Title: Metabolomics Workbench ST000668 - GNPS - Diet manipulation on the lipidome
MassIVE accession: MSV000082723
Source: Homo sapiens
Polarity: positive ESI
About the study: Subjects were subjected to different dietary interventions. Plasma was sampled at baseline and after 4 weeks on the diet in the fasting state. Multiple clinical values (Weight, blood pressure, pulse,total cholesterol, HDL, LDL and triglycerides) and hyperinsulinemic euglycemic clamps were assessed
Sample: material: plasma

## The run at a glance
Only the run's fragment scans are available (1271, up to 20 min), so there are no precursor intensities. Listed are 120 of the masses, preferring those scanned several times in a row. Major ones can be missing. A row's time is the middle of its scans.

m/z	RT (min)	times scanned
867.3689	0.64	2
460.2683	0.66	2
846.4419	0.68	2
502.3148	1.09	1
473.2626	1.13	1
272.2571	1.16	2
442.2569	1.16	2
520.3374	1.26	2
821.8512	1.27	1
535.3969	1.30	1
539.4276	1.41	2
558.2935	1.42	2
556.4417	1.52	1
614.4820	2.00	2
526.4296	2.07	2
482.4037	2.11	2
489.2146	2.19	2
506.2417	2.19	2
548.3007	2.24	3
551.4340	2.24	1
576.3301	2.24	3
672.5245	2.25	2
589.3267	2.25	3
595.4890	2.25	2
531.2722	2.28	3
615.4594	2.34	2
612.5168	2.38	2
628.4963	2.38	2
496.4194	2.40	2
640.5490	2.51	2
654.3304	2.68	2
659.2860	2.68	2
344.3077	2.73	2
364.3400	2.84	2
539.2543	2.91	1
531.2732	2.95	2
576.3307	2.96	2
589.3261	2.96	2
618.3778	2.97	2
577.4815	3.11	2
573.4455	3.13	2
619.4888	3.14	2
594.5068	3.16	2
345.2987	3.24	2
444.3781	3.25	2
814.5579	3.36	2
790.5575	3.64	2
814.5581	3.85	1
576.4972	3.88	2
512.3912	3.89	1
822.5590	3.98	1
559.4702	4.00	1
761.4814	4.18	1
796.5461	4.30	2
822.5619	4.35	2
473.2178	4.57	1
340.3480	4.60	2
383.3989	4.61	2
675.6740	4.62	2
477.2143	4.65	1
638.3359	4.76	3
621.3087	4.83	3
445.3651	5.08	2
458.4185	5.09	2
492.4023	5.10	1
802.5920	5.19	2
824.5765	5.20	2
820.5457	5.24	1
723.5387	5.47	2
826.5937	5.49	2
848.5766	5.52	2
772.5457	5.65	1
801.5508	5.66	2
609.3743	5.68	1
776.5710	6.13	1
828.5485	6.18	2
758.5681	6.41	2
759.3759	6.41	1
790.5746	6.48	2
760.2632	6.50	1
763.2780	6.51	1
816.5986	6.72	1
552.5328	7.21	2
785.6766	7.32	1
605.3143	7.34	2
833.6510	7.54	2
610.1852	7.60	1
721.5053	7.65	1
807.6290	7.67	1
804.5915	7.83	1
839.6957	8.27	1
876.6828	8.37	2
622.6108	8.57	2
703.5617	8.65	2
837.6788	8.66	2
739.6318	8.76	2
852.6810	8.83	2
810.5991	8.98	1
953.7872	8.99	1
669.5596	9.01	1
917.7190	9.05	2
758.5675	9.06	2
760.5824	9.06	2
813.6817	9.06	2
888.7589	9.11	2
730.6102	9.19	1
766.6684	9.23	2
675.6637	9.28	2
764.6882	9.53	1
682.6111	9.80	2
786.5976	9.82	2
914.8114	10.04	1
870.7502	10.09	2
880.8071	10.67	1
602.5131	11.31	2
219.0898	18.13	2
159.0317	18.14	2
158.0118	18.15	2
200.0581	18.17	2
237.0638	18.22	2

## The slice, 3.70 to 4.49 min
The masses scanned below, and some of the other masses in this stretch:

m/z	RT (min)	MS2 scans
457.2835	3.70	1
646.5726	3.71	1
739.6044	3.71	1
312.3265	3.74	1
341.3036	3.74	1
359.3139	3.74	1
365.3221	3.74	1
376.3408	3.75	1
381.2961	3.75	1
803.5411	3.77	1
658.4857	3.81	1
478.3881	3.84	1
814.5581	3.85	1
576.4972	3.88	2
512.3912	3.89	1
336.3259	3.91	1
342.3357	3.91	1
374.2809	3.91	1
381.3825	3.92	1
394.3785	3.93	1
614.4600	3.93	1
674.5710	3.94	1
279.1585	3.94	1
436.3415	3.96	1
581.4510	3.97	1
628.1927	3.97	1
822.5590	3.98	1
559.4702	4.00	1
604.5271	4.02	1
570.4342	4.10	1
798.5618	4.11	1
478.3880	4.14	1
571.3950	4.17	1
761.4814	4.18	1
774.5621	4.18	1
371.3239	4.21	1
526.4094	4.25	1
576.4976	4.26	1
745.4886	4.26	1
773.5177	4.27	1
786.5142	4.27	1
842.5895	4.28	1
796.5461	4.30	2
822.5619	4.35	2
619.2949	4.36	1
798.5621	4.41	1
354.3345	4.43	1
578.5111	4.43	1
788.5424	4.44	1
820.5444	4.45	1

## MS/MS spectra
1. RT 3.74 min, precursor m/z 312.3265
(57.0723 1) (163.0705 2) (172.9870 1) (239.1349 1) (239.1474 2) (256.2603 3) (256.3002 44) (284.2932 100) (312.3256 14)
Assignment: Composition C20H42NO+; not identified further.

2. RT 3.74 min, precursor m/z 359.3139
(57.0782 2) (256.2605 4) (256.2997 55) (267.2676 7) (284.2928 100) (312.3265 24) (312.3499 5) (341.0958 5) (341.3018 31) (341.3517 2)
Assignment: Precursor loses H2O to 341.3018. Best ion formula, uncertain: C21H43O4+.

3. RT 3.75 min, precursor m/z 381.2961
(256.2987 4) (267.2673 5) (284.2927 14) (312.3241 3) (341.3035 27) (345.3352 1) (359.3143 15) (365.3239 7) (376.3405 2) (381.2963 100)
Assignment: Composition C21H42NaO4+; not identified further. Another ion of the same compound would help confirm this.

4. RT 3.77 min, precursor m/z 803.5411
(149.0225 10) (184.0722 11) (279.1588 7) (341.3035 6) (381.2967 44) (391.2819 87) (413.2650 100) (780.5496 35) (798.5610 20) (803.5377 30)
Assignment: Best ion formula, uncertain: C48H76NaO8+.

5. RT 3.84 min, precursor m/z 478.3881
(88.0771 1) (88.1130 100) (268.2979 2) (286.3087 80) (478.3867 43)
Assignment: Best ion formula, uncertain: C29H52NO4+. This scan alone may not settle the call.

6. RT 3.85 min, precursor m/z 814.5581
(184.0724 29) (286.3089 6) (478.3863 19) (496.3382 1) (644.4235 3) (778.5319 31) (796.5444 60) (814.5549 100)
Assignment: Precursor loses H2O to 796.5444. Best ion formula, uncertain: C44H81NO10P+.

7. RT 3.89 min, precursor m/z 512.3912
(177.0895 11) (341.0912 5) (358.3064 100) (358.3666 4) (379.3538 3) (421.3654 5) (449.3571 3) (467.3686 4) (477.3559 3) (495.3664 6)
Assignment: Best ion formula, uncertain: C29H54NO6+. This scan alone may not settle the call.

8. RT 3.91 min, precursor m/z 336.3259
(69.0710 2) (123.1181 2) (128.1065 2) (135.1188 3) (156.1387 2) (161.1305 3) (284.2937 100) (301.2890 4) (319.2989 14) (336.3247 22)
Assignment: Precursor loses NH3 to 319.2989. Best ion formula, uncertain: C22H42NO+.

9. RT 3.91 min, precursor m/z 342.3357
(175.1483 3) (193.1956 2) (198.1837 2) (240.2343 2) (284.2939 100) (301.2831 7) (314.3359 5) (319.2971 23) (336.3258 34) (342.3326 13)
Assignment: Composition C21H44NO2+; not identified further.

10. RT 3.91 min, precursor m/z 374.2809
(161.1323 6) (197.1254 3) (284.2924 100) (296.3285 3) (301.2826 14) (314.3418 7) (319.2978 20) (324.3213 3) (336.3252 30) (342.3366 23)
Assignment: Best ion formula, uncertain: C22H41KNO+. Another ion of the same compound would help confirm this.

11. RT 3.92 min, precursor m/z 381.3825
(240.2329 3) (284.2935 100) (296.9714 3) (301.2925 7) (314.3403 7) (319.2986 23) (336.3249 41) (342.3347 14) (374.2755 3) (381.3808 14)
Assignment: Precursor loses C2H7N to 336.3249. Best ion formula, uncertain: C24H49N2O+.

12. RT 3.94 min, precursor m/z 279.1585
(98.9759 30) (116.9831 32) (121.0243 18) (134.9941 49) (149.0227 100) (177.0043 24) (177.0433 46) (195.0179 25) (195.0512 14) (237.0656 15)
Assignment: Composition C16H23O4+; not identified further. This scan alone may not settle the call. Some main peaks are unassigned, so the spectrum may be mixed.

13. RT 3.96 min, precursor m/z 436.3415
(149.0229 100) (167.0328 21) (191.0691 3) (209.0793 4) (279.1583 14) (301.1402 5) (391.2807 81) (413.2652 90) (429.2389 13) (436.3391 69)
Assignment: Ion C26H46NO4+, likely [M+NH4]+ of C26H42O4; structure open. Likely class: Benzene and substituted derivatives. This scan alone may not settle the call.

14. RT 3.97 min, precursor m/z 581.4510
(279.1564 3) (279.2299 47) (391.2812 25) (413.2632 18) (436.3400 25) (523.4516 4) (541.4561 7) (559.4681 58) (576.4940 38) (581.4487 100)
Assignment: Composition C36H62NaO4+; not identified further. Another ion of the same compound would help confirm this.

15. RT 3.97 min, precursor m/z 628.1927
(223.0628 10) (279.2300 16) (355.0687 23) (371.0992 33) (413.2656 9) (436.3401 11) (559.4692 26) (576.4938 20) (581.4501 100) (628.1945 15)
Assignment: Reads as siloxane background ion. This scan alone may not settle the call.

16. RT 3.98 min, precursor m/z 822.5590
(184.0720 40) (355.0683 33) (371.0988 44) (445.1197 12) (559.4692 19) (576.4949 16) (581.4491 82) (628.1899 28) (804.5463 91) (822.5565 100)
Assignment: Precursor loses H2O to 804.5463. Likely the lipid PC 38:6;O (C46H80NO9P, [M+H]+). This scan alone may not settle the call.

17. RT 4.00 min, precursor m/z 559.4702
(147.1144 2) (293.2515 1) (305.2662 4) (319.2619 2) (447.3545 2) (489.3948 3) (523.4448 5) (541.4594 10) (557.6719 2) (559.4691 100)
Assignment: Precursor loses H2O to 541.4594. Best ion formula, uncertain: C36H63O4+.

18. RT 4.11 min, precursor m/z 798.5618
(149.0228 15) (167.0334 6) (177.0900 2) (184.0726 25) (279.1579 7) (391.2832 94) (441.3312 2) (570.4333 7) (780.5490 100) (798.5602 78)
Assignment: Precursor loses H2O to 780.5490. Ion C44H81NO9P+, likely [M+H]+ of C44H80NO9P; structure open. Likely class: Glycerophospholipids.

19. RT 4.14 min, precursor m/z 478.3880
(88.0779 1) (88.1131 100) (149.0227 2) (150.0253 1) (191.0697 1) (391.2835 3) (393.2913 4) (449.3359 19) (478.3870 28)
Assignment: Best ion formula, uncertain: C29H52NO4+. This scan alone may not settle the call.

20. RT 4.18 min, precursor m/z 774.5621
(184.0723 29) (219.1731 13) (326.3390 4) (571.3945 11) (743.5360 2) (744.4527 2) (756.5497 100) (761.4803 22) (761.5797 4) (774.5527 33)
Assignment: Precursor loses H2O to 756.5497. Tentatively the lipid PC 34:2;O (C42H80NO9P, [M+H]+).

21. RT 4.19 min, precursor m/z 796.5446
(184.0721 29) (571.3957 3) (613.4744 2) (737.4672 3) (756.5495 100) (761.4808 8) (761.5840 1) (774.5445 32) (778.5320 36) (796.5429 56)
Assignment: Precursor loses H2O to 778.5320. Best ion formula, uncertain: C44H79NO9P+. This scan alone may not settle the call.

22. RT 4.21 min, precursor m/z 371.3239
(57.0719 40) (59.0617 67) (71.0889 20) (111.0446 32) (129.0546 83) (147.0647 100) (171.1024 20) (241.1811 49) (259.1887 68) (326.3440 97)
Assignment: Low-mass fragments fit 129.0546 C6H9O3+, 111.0446 C6H7O2+. Formula: undetermined. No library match.

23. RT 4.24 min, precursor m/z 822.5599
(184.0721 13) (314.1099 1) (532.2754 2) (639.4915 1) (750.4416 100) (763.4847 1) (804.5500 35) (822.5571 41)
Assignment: Precursor loses H2O to 804.5500. Best ion formula, uncertain: C46H81NO9P+. This scan alone may not settle the call. Some main peaks are unassigned, so the spectrum may be mixed.

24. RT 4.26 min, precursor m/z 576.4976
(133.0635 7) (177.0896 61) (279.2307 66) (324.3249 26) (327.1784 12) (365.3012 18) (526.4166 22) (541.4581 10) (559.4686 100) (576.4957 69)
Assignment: Precursor loses NH3 to 559.4686. Best ion formula, uncertain: C36H66NO4+.

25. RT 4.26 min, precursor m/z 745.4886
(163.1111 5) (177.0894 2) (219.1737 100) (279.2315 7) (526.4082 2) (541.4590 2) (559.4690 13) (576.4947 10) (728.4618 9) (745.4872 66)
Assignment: [M+NH4]+ of C44H61N3O6; best candidate, uncertain: CC(C)(C)c1cc(Cn2c(=O)n(Cc3cc(C(C)(C)C)c(O)c(C(C)(C)C)c3)c(=O)n(Cc3cc(C(C)(C)C)c(O)c(C(C)(C)C)c3)c2=O)ccc1O. Likely class: Benzene and substituted derivatives.
Ranked candidates for C44H61N3O6 [M+NH4]+:
  CC(C)(C)c1cc(Cn2c(=O)n(Cc3cc(C(C)(C)C)c(O)c(C(C)(C)C)c3)c(=O)n(Cc3cc(C(C)(C)C)c(O)c(C(C)(C)C)c3)c2=O)ccc1O, p=0.65
  something else, p=0.35

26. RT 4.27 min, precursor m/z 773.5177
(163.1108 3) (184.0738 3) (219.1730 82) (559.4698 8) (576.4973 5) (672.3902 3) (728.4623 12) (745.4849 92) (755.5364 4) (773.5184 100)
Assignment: Precursor loses C2H4 to 745.4849, C2H7N to 728.4623. Formula: undetermined. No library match.

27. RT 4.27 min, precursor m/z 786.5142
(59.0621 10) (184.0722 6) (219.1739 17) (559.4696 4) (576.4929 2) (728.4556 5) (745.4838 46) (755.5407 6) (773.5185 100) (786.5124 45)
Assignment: Best ion formula, uncertain: C46H68N5O6+. Another ion of the same compound would help confirm this.

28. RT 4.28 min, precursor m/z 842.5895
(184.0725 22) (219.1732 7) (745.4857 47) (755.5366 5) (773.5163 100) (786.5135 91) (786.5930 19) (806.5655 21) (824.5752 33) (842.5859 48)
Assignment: Precursor loses H2O to 824.5752, 2 H2O to 806.5655. Formula: undetermined. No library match.

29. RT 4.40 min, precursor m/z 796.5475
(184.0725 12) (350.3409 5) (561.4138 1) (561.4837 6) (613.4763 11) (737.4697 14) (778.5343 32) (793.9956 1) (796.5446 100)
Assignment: Precursor loses H2O to 778.5343. Best ion formula, uncertain: C44H79NO9P+.

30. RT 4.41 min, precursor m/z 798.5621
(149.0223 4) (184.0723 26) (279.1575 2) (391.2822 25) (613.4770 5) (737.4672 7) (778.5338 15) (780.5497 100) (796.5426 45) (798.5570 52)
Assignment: Precursor loses H2O to 780.5497. Likely the lipid PC 36:4;O (C44H80NO9P, [M+H]+).

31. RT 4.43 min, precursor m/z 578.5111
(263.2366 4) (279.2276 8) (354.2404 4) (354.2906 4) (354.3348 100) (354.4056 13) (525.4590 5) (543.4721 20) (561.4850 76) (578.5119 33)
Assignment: Precursor loses NH3 to 561.4850, H2O + NH3 to 543.4721. Best ion formula, uncertain: C36H68NO4+.
Ranked candidates for C36H64O4 [M+NH4]+:
  CCCCCCC1C=CC(CCCCCCCC(=O)O)C(C=CCCCCCCCC(=O)O)C1CCCCCC, p=0.08
  CCCCCC=CCC1C(CCCCCC)C=CC(CCCCCCCC(=O)O)C1CCCCCCCC(=O)O, p=0.06
  something else, p=0.86

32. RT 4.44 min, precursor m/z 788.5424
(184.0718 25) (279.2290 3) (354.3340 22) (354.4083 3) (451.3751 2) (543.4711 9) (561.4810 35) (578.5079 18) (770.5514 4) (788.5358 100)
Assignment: Best ion formula, uncertain: C42H79NO10P+. Likely class: Glycerophospholipids.

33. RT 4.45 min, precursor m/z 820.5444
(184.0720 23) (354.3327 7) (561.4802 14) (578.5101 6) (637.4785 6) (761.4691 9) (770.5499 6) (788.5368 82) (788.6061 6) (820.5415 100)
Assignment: Comes out with scan 30, and the two masses fit one molecule, C44H80NO9P, as [M+H]+ there and [M+Na]+ here. The ion is then C44H80NNaO9P+.

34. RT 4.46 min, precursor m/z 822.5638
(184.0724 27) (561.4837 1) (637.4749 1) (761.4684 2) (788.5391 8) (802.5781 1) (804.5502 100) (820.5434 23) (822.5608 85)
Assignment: Precursor loses H2O to 804.5502. Likely the lipid PC 38:6;O (C46H80NO9P, [M+H]+). This scan alone may not settle the call.

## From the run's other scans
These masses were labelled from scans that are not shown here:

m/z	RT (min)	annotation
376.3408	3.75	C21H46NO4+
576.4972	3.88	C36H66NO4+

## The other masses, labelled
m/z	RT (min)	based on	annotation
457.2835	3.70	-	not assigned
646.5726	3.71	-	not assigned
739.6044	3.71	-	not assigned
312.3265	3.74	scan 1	C20H42NO+
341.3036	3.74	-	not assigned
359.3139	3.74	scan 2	tentatively C21H43O4+
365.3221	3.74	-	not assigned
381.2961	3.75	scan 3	probably C21H42NaO4+
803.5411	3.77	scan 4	tentatively C48H76NaO8+
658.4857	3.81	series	probably an ethoxylated polymer, one of a series with steps of C2H4O
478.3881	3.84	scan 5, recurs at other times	tentatively C29H52NO4+ (perhaps background, or a peak's tail)
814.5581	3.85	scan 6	tentatively C44H81NO10P+
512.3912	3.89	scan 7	tentatively C29H54NO6+
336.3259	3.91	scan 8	tentatively C22H42NO+
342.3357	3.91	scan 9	C21H44NO2+
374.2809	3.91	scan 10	tentatively C22H41KNO+
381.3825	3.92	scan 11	tentatively C24H49N2O+
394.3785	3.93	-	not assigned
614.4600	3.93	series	probably an ethoxylated polymer, one of a series with steps of C2H4O
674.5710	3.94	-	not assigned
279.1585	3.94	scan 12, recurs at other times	probably C16H23O4+ (the spectrum may be mixed) (perhaps background, or a peak's tail)
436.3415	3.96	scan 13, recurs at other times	probably C26H42O4 [M+NH4]+ (perhaps background, or a peak's tail)
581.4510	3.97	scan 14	probably C36H62NaO4+
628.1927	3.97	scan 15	probably a siloxane background ion
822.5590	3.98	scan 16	likely PC 38:6;O, C46H80NO9P [M+H]+
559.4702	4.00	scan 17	tentatively C36H63O4+
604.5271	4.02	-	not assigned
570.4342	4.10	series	probably an ethoxylated polymer, one of a series with steps of C2H4O
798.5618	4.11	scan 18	probably C44H80NO9P [M+H]+
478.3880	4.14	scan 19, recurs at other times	tentatively C29H52NO4+ (perhaps background, or a peak's tail)
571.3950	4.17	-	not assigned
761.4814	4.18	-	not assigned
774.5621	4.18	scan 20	tentatively PC 34:2;O, C42H80NO9P [M+H]+
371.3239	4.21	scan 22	not assigned
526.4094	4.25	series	probably an ethoxylated polymer, one of a series with steps of C2H4O
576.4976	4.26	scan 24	tentatively C36H66NO4+
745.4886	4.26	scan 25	tentatively CC(C)(C)c1cc(Cn2c(=O)n(Cc3cc(C(C)(C)C)c(O)c(C(C)(C)C)c3)c(=O)n(Cc3cc(C(C)(C)C)c(O)c(C(C)(C)C)c3)c2=O)ccc1O, C44H61N3O6 [M+NH4]+, usually a lab contaminant
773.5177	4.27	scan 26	not assigned
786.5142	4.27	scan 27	tentatively C46H68N5O6+
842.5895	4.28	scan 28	not assigned
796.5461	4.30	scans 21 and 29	tentatively C44H79NO9P+
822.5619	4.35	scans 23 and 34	likely PC 38:6;O, C46H80NO9P [M+H]+
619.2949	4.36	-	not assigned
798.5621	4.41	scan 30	likely PC 36:4;O, C44H80NO9P [M+H]+
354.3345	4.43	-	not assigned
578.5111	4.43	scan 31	tentatively C36H68NO4+
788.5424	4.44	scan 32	tentatively C42H79NO10P+
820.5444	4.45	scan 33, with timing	probably [M+Na]+ of the molecule that gives 798.5621 (likely PC 36:4;O)

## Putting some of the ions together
- At 4.41 min, 2 masses probably come from one molecule, likely PC 36:4;O (C44H80NO9P): 798.5621 [M+H]+ and 820.5444 [M+Na]+.